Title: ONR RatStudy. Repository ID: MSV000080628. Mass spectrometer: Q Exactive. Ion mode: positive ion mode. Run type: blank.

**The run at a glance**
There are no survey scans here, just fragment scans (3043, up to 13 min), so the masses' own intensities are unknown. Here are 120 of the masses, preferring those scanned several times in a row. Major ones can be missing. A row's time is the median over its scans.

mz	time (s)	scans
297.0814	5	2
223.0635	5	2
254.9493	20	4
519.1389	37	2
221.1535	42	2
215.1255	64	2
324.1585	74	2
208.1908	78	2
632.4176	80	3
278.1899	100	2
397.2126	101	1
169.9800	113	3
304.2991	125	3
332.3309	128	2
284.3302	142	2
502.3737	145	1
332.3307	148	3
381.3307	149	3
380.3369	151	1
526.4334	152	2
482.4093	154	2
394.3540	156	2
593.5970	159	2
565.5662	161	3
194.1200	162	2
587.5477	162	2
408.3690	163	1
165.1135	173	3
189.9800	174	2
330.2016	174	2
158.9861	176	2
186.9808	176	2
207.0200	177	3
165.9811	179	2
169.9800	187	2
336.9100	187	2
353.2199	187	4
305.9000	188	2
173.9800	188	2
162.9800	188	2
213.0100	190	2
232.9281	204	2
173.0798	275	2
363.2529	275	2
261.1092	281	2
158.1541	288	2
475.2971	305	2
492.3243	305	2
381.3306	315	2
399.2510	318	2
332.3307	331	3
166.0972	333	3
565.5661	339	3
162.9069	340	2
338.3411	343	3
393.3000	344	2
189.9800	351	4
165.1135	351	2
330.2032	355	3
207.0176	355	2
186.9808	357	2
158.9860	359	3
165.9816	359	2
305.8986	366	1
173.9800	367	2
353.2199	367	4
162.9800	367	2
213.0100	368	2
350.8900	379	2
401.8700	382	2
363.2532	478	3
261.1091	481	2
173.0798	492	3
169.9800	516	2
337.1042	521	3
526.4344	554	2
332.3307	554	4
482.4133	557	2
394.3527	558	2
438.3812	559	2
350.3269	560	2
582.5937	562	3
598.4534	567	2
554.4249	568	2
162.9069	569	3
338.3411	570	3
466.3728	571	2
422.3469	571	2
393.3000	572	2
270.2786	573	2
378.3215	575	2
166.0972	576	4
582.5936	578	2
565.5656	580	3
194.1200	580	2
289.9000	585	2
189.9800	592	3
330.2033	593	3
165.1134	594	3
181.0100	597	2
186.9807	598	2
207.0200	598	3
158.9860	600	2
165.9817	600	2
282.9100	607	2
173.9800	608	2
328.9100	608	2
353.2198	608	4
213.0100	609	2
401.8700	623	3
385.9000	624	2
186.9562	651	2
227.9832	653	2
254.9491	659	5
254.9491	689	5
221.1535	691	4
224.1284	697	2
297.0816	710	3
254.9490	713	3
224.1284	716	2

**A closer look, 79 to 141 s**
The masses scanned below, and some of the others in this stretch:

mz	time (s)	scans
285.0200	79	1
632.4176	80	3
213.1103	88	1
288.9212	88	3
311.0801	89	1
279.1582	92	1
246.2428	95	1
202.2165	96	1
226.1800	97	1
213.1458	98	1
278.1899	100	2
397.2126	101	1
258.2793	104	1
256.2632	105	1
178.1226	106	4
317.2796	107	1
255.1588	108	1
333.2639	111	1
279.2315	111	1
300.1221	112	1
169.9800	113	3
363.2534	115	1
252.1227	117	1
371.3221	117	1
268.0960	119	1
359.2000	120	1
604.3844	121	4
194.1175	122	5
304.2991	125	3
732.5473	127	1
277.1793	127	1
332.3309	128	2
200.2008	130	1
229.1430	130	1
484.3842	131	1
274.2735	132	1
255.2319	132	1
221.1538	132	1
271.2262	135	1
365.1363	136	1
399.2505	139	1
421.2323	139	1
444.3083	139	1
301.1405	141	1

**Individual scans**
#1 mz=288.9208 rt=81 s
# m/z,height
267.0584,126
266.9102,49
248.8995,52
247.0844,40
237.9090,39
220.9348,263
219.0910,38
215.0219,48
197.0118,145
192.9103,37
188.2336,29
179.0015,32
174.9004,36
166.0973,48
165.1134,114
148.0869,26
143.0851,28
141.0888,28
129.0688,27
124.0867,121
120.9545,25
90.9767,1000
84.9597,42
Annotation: Reads as inorganic or metal-containing ion.

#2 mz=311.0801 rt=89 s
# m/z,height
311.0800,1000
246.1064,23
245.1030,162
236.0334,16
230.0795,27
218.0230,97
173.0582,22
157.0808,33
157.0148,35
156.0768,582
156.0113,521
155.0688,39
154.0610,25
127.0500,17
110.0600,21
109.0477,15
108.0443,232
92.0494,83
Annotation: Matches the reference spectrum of Sulfadimethoxine. Formula C12H14N4O4S, ion [M+H]+, structure COc1cc(NS(=O)(=O)c2ccc(N)cc2)nc(OC)n1. Ambiguous: Sulfadoxine (COc1ncnc(NS(=O)(=O)c2ccc(N)cc2)c1OC) fits too. Compound class: Benzenoids / Benzene and substituted derivatives.
Fragment ions:
  311.0800: C12H15N4O4S+ (precursor)
  245.1030: C12H13N4O2+ (loss of H2O2S)
  218.0230: C6H8N3O4S+ (loss of C6H7N)
  156.0768: C6H10N3O2+
  156.0113: C6H6NO2S+
  154.0610: C6H8N3O2+
  127.0500: C5H7N2O2+
  110.0600: C6H8NO+
  108.0443: C6H6NO+
  92.0494: C6H6N+

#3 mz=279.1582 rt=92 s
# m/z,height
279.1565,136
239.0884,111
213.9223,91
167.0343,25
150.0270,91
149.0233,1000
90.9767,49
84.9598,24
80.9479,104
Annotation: C16H23O4+; most likely C16H22O4 as [M+H]+. No structure assigned. Class: Benzene and substituted derivatives.
Fragment ions:
  279.1565: C16H23O4+ (precursor)
  149.0233: C8H5O3+

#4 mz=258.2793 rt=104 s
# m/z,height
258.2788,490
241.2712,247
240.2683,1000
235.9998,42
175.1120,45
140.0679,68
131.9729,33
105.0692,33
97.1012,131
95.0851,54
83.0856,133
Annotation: C16H36NO+; most likely C16H35NO as [M+H]+. No structure assigned.
Chance of each structure for C16H35NO [M+H]+:
  1-aminohexadecan-2-ol, CCCCCCCCCCCCCCC(O)CN, p=0.22
  CCCCCCCCCCCCC(O)CCCN (in silico), p=0.03
  other, p=0.75
Fragment ions:
  258.2788: C16H36NO+ (precursor)
  240.2683: C16H34N+ (loss of H2O)
  97.1012: C7H13+
  95.0851: C7H11+
  83.0856: C6H11+

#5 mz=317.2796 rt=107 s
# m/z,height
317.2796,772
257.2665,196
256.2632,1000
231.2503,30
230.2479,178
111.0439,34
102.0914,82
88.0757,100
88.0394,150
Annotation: Composition C17H37N2O3+; not identified further.
Chance of each structure for C17H36N2O3 [M+H]+:
  CCCCCCCCCCCCN(CCO)CCOC(N)=O (in silico), p=0.11
  other, p=0.89
Fragment ions:
  317.2796: C17H37N2O3+ (precursor)
  256.2632: C16H34NO+ (loss of CH3NO2)
  230.2479: C14H32NO+ (loss of C3H5NO2)
  102.0914: C5H12NO+
  88.0757: C4H10NO+
  88.0394: C3H6NO2+

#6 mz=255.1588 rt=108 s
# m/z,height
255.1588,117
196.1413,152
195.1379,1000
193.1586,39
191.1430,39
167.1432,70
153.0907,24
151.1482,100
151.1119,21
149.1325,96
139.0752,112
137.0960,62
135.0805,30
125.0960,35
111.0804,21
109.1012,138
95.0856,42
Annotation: Composition C14H23O4+; not identified further.
Fragment ions:
  255.1588: C14H23O4+ (precursor)
  195.1379: C12H19O2+ (loss of C2H4O2)
  167.1432: C11H19O+ (loss of C3H4O3)
  151.1482: C11H19+
  149.1325: C11H17+
  139.0752: C8H11O2+
  137.0960: C9H13O+
  109.1012: C8H13+
  95.0856: C7H11+

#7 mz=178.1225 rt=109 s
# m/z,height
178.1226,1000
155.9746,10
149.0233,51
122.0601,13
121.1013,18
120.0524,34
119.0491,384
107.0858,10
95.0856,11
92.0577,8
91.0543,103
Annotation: Composition C11H16NO+; not identified further.
Fragment ions:
  178.1226: C11H16NO+ (precursor)
  121.1013: C9H13+ (loss of C2H3NO)
  119.0491: C8H7O+ (loss of C3H9N)
  91.0543: C7H7+ (loss of C4H9NO)

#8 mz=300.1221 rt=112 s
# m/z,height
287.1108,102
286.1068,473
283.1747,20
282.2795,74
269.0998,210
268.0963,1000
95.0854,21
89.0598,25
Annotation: C17H18NO4+; most likely C17H17NO4 as [M+H]+. No structure assigned.
Chance of each structure for C17H17NO4 [M+H]+:
  COC(=O)c1cc2cc3c4c(c2oc1=O)CCCN4CCC3 (in silico), p=0.20
  other, p=0.80
Fragment ions:
  286.1068: C16H16NO4+ (loss of CH2)
  268.0963: C16H14NO3+ (loss of CH4O)

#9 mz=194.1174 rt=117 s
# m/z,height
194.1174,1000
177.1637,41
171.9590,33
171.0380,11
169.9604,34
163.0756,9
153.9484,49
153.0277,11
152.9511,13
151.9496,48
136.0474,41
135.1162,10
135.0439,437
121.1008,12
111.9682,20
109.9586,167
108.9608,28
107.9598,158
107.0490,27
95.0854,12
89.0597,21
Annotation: Composition C11H16NO2+; not identified further.
Fragment ions:
  194.1174: C11H16NO2+ (precursor)
  135.0439: C8H7O2+ (loss of C3H9N)
  107.0490: C7H7O+ (loss of C4H9NO)

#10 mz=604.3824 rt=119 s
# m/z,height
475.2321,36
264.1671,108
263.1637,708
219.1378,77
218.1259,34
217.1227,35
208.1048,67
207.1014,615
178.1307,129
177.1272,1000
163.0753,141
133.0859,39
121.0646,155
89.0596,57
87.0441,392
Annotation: Cc1cc(CCC(=O)OCCOCCOCCOC(=O)CCc2cc(C)c(O)c(C(C)(C)C)c2)cc(C(C)(C)C)c1O or a close isomer (C34H50O8, [M+NH4]+). Class: Benzene and substituted derivatives.
Chance of each structure for C34H50O8 [M+NH4]+:
  Cc1cc(CCC(=O)OCCOCCOCCOC(=O)CCc2cc(C)c(O)c(C(C)(C)C)c2)cc(C(C)(C)C)c1O, p=0.43
  other, p=0.57
Fragment ions:
  263.1637: C16H23O3+
  219.1378: C14H19O2+
  207.1014: C12H15O3+
  177.1272: C12H17O+
  163.0753: C10H11O2+
  121.0646: C8H9O+
  87.0441: C4H7O2+

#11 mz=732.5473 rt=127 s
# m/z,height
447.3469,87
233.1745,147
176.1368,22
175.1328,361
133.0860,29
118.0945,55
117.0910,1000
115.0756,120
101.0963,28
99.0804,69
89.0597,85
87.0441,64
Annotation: PPG (12), CC(O)COC(C)COC(C)COC(C)COC(C)COC(C)COC(C)COC(C)COC(C)COC(C)COC(C)COC(C)CO or a close isomer (C36H74O13, [M+NH4]+). Class: Organooxygen compounds.
Chance of each structure for C36H74O13 [M+NH4]+:
  PPG (12), CC(O)COC(C)COC(C)COC(C)COC(C)COC(C)COC(C)COC(C)COC(C)COC(C)COC(C)COC(C)CO, p=0.44
  other, p=0.56
Fragment ions:
  233.1745: C12H25O4+
  175.1328: C9H19O3+
  117.0910: C6H13O2+
  115.0756: C6H11O2+
  99.0804: C6H11O+
  89.0597: C4H9O2+
  87.0441: C4H7O2+

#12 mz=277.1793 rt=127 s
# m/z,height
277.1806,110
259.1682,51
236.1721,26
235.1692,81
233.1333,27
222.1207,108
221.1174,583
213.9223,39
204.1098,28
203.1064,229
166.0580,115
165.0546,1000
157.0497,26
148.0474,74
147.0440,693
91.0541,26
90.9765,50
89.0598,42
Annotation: Composition C17H25O3+; not identified further. Class: Cinnamic acids and derivatives.
Fragment ions:
  277.1806: C17H25O3+ (precursor)
  259.1682: C17H23O2+ (loss of H2O)
  235.1692: C15H23O2+ (loss of C2H2O)
  221.1174: C13H17O3+ (loss of C4H8)
  203.1064: C13H15O2+ (loss of C4H10O)
  165.0546: C9H9O3+
  147.0440: C9H7O2+

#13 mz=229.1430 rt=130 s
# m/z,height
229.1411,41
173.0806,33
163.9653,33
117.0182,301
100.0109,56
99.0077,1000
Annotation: C12H21O4+; most likely C12H20O4 as [M+H]+. No structure assigned. Class: Fatty Acyls.
Fragment ions:
  229.1411: C12H21O4+ (precursor)
  117.0182: C4H5O4+
  99.0077: C4H3O3+

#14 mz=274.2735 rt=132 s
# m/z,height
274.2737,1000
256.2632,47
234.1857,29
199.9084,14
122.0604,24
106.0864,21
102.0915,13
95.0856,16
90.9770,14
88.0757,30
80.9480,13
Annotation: Tentatively Lauryldiethanolamine, CCCCCCCCCCCCN(CCO)CCO or a related isomer (C16H35NO2, [M+H]+).
Fragment ions:
  274.2737: C16H36NO2+ (precursor)
  256.2632: C16H34NO+ (loss of H2O)
  106.0864: C4H12NO2+
  102.0915: C5H12NO+
  95.0856: C7H11+
  88.0757: C4H10NO+

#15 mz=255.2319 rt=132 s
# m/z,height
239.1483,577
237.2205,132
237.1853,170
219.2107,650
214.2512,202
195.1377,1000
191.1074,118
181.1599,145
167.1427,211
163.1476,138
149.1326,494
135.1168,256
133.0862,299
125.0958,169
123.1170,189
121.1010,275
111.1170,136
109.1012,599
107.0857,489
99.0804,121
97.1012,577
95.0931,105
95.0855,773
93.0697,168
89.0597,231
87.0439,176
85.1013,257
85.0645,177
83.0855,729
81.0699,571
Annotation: Composition C16H31O2+; not identified further.
Fragment ions:
  237.2205: C16H29O+ (loss of H2O)
  219.2107: C16H27+ (loss of 2 H2O)
  181.1599: C12H21O+ (loss of C4H10O)
  167.1427: C11H19O+ (loss of C5H12O)
  135.1168: C10H15+
  125.0958: C8H13O+
  123.1170: C9H15+
  121.1010: C9H13+
  111.1170: C8H15+
  109.1012: C8H13+
  107.0857: C8H11+
  99.0804: C6H11O+
  97.1012: C7H13+
  95.0855: C7H11+
  93.0697: C7H9+
  87.0439: C4H7O2+
  85.1013: C6H13+
  85.0645: C5H9O+
  83.0855: C6H11+
  81.0699: C6H9+

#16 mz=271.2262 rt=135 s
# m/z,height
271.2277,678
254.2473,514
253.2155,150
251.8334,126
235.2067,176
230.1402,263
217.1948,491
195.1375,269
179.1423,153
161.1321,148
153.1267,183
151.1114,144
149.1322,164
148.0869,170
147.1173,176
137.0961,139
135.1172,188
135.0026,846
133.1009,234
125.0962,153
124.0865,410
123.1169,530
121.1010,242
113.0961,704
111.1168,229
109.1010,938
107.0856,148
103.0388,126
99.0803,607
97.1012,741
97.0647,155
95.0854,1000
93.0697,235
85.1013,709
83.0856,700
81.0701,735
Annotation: C16H31O3+; most likely C16H30O3 as [M+H]+. No structure assigned.
Fragment ions:
  271.2277: C16H31O3+ (precursor)
  253.2155: C16H29O2+ (loss of H2O)
  235.2067: C16H27O+ (loss of 2 H2O)
  217.1948: C16H25+ (loss of 3 H2O)
  153.1267: C10H17O+
  149.1322: C11H17+
  147.1173: C11H15+
  137.0961: C9H13O+
  135.1172: C10H15+
  133.1009: C10H13+
  125.0962: C8H13O+
  123.1169: C9H15+
  121.1010: C9H13+
  113.0961: C7H13O+
  111.1168: C8H15+
  109.1010: C8H13+
  107.0856: C8H11+
  103.0388: C4H7O3+
  99.0803: C6H11O+
  97.1012: C7H13+
  97.0647: C6H9O+
  95.0854: C7H11+
  93.0697: C7H9+
  85.1013: C6H13+
  83.0856: C6H11+
  81.0701: C6H9+

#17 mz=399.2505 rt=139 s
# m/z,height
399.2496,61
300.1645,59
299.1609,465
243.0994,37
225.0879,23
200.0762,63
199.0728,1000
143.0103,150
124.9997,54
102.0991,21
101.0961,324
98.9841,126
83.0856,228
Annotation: Neutral formula C18H39O7P ([M+H]+); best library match Tri(butoxyethyl)phosphate, SMILES CCCCOCCOP(=O)(OCCOCCCC)OCCOCCCC. (Organic phosphoric acids and derivatives).
Fragment ions:
  399.2496: C18H40O7P+ (precursor)
  299.1609: C12H28O6P+ (*OP(=O)(OCCOCCCC)OCCOCCCC)
  243.0994: C8H20O6P+
  225.0879: C8H18O5P+
  199.0728: C6H16O5P+
  143.0103: C2H8O5P+
  124.9997: C2H6O4P+
  101.0961: C6H13O+ (*CCOCCCC)
  98.9841: H4O4P+
  83.0856: C6H11+

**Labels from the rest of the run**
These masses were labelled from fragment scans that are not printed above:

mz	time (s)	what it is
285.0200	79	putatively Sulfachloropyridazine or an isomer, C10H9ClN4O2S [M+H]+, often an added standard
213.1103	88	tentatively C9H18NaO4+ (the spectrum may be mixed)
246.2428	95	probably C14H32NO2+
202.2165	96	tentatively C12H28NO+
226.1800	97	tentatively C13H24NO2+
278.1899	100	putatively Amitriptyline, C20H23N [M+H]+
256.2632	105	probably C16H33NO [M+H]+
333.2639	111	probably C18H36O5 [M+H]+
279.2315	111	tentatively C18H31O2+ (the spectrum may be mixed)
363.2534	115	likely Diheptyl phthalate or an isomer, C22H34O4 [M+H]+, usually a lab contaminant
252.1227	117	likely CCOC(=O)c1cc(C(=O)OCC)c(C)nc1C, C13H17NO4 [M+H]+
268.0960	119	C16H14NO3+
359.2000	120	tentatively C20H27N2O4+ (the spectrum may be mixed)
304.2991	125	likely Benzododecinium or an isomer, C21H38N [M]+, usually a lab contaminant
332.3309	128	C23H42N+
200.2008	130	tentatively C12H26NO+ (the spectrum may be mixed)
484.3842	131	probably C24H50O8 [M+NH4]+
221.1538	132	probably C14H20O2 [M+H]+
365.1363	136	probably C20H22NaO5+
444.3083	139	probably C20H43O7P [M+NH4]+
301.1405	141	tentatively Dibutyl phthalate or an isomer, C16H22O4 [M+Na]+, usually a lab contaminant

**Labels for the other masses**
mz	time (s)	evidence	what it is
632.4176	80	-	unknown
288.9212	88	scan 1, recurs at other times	probably an inorganic or metal-containing ion (perhaps background, or a peak's tail)
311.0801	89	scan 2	putatively Sulfadimethoxine or an isomer, C12H14N4O4S [M+H]+, often an added standard
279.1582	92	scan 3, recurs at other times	probably C16H22O4 [M+H]+ (perhaps background, or a peak's tail)
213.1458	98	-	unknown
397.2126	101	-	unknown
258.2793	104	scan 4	probably C16H35NO [M+H]+
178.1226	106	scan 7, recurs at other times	C11H16NO+ (perhaps background, or a peak's tail)
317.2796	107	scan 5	C17H37N2O3+
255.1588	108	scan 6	C14H23O4+
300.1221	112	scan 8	probably C17H17NO4 [M+H]+
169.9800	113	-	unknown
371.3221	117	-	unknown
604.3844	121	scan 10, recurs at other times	Cc1cc(CCC(=O)OCCOCCOCCOC(=O)CCc2cc(C)c(O)c(C(C)(C)C)c2)cc(C(C)(C)C)c1O or an isomer, C34H50O8 [M+NH4]+, usually a lab contaminant (perhaps background, or a peak's tail)
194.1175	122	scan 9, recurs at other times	C11H16NO2+ (perhaps background, or a peak's tail)
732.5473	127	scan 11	PPG (12) or an isomer, C36H74O13 [M+NH4]+, usually a lab contaminant
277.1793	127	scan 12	C17H25O3+
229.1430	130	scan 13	probably C12H20O4 [M+H]+
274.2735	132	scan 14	tentatively Lauryldiethanolamine or an isomer, C16H35NO2 [M+H]+, usually a lab contaminant
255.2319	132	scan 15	C16H31O2+
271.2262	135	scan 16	probably C16H30O3 [M+H]+
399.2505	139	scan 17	putatively Tri(butoxyethyl)phosphate, C18H39O7P [M+H]+, usually a lab contaminant
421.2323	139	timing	probably [M+Na]+ of the molecule that gives 399.2505 (putatively Tri(butoxyethyl)phosphate), usually a lab contaminant

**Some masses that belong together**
- At 139 s, 2 masses probably come from one molecule, putatively Tri(butoxyethyl)phosphate (C18H39O7P), usually a lab contaminant: 399.2505 [M+H]+ and 421.2323 [M+Na]+.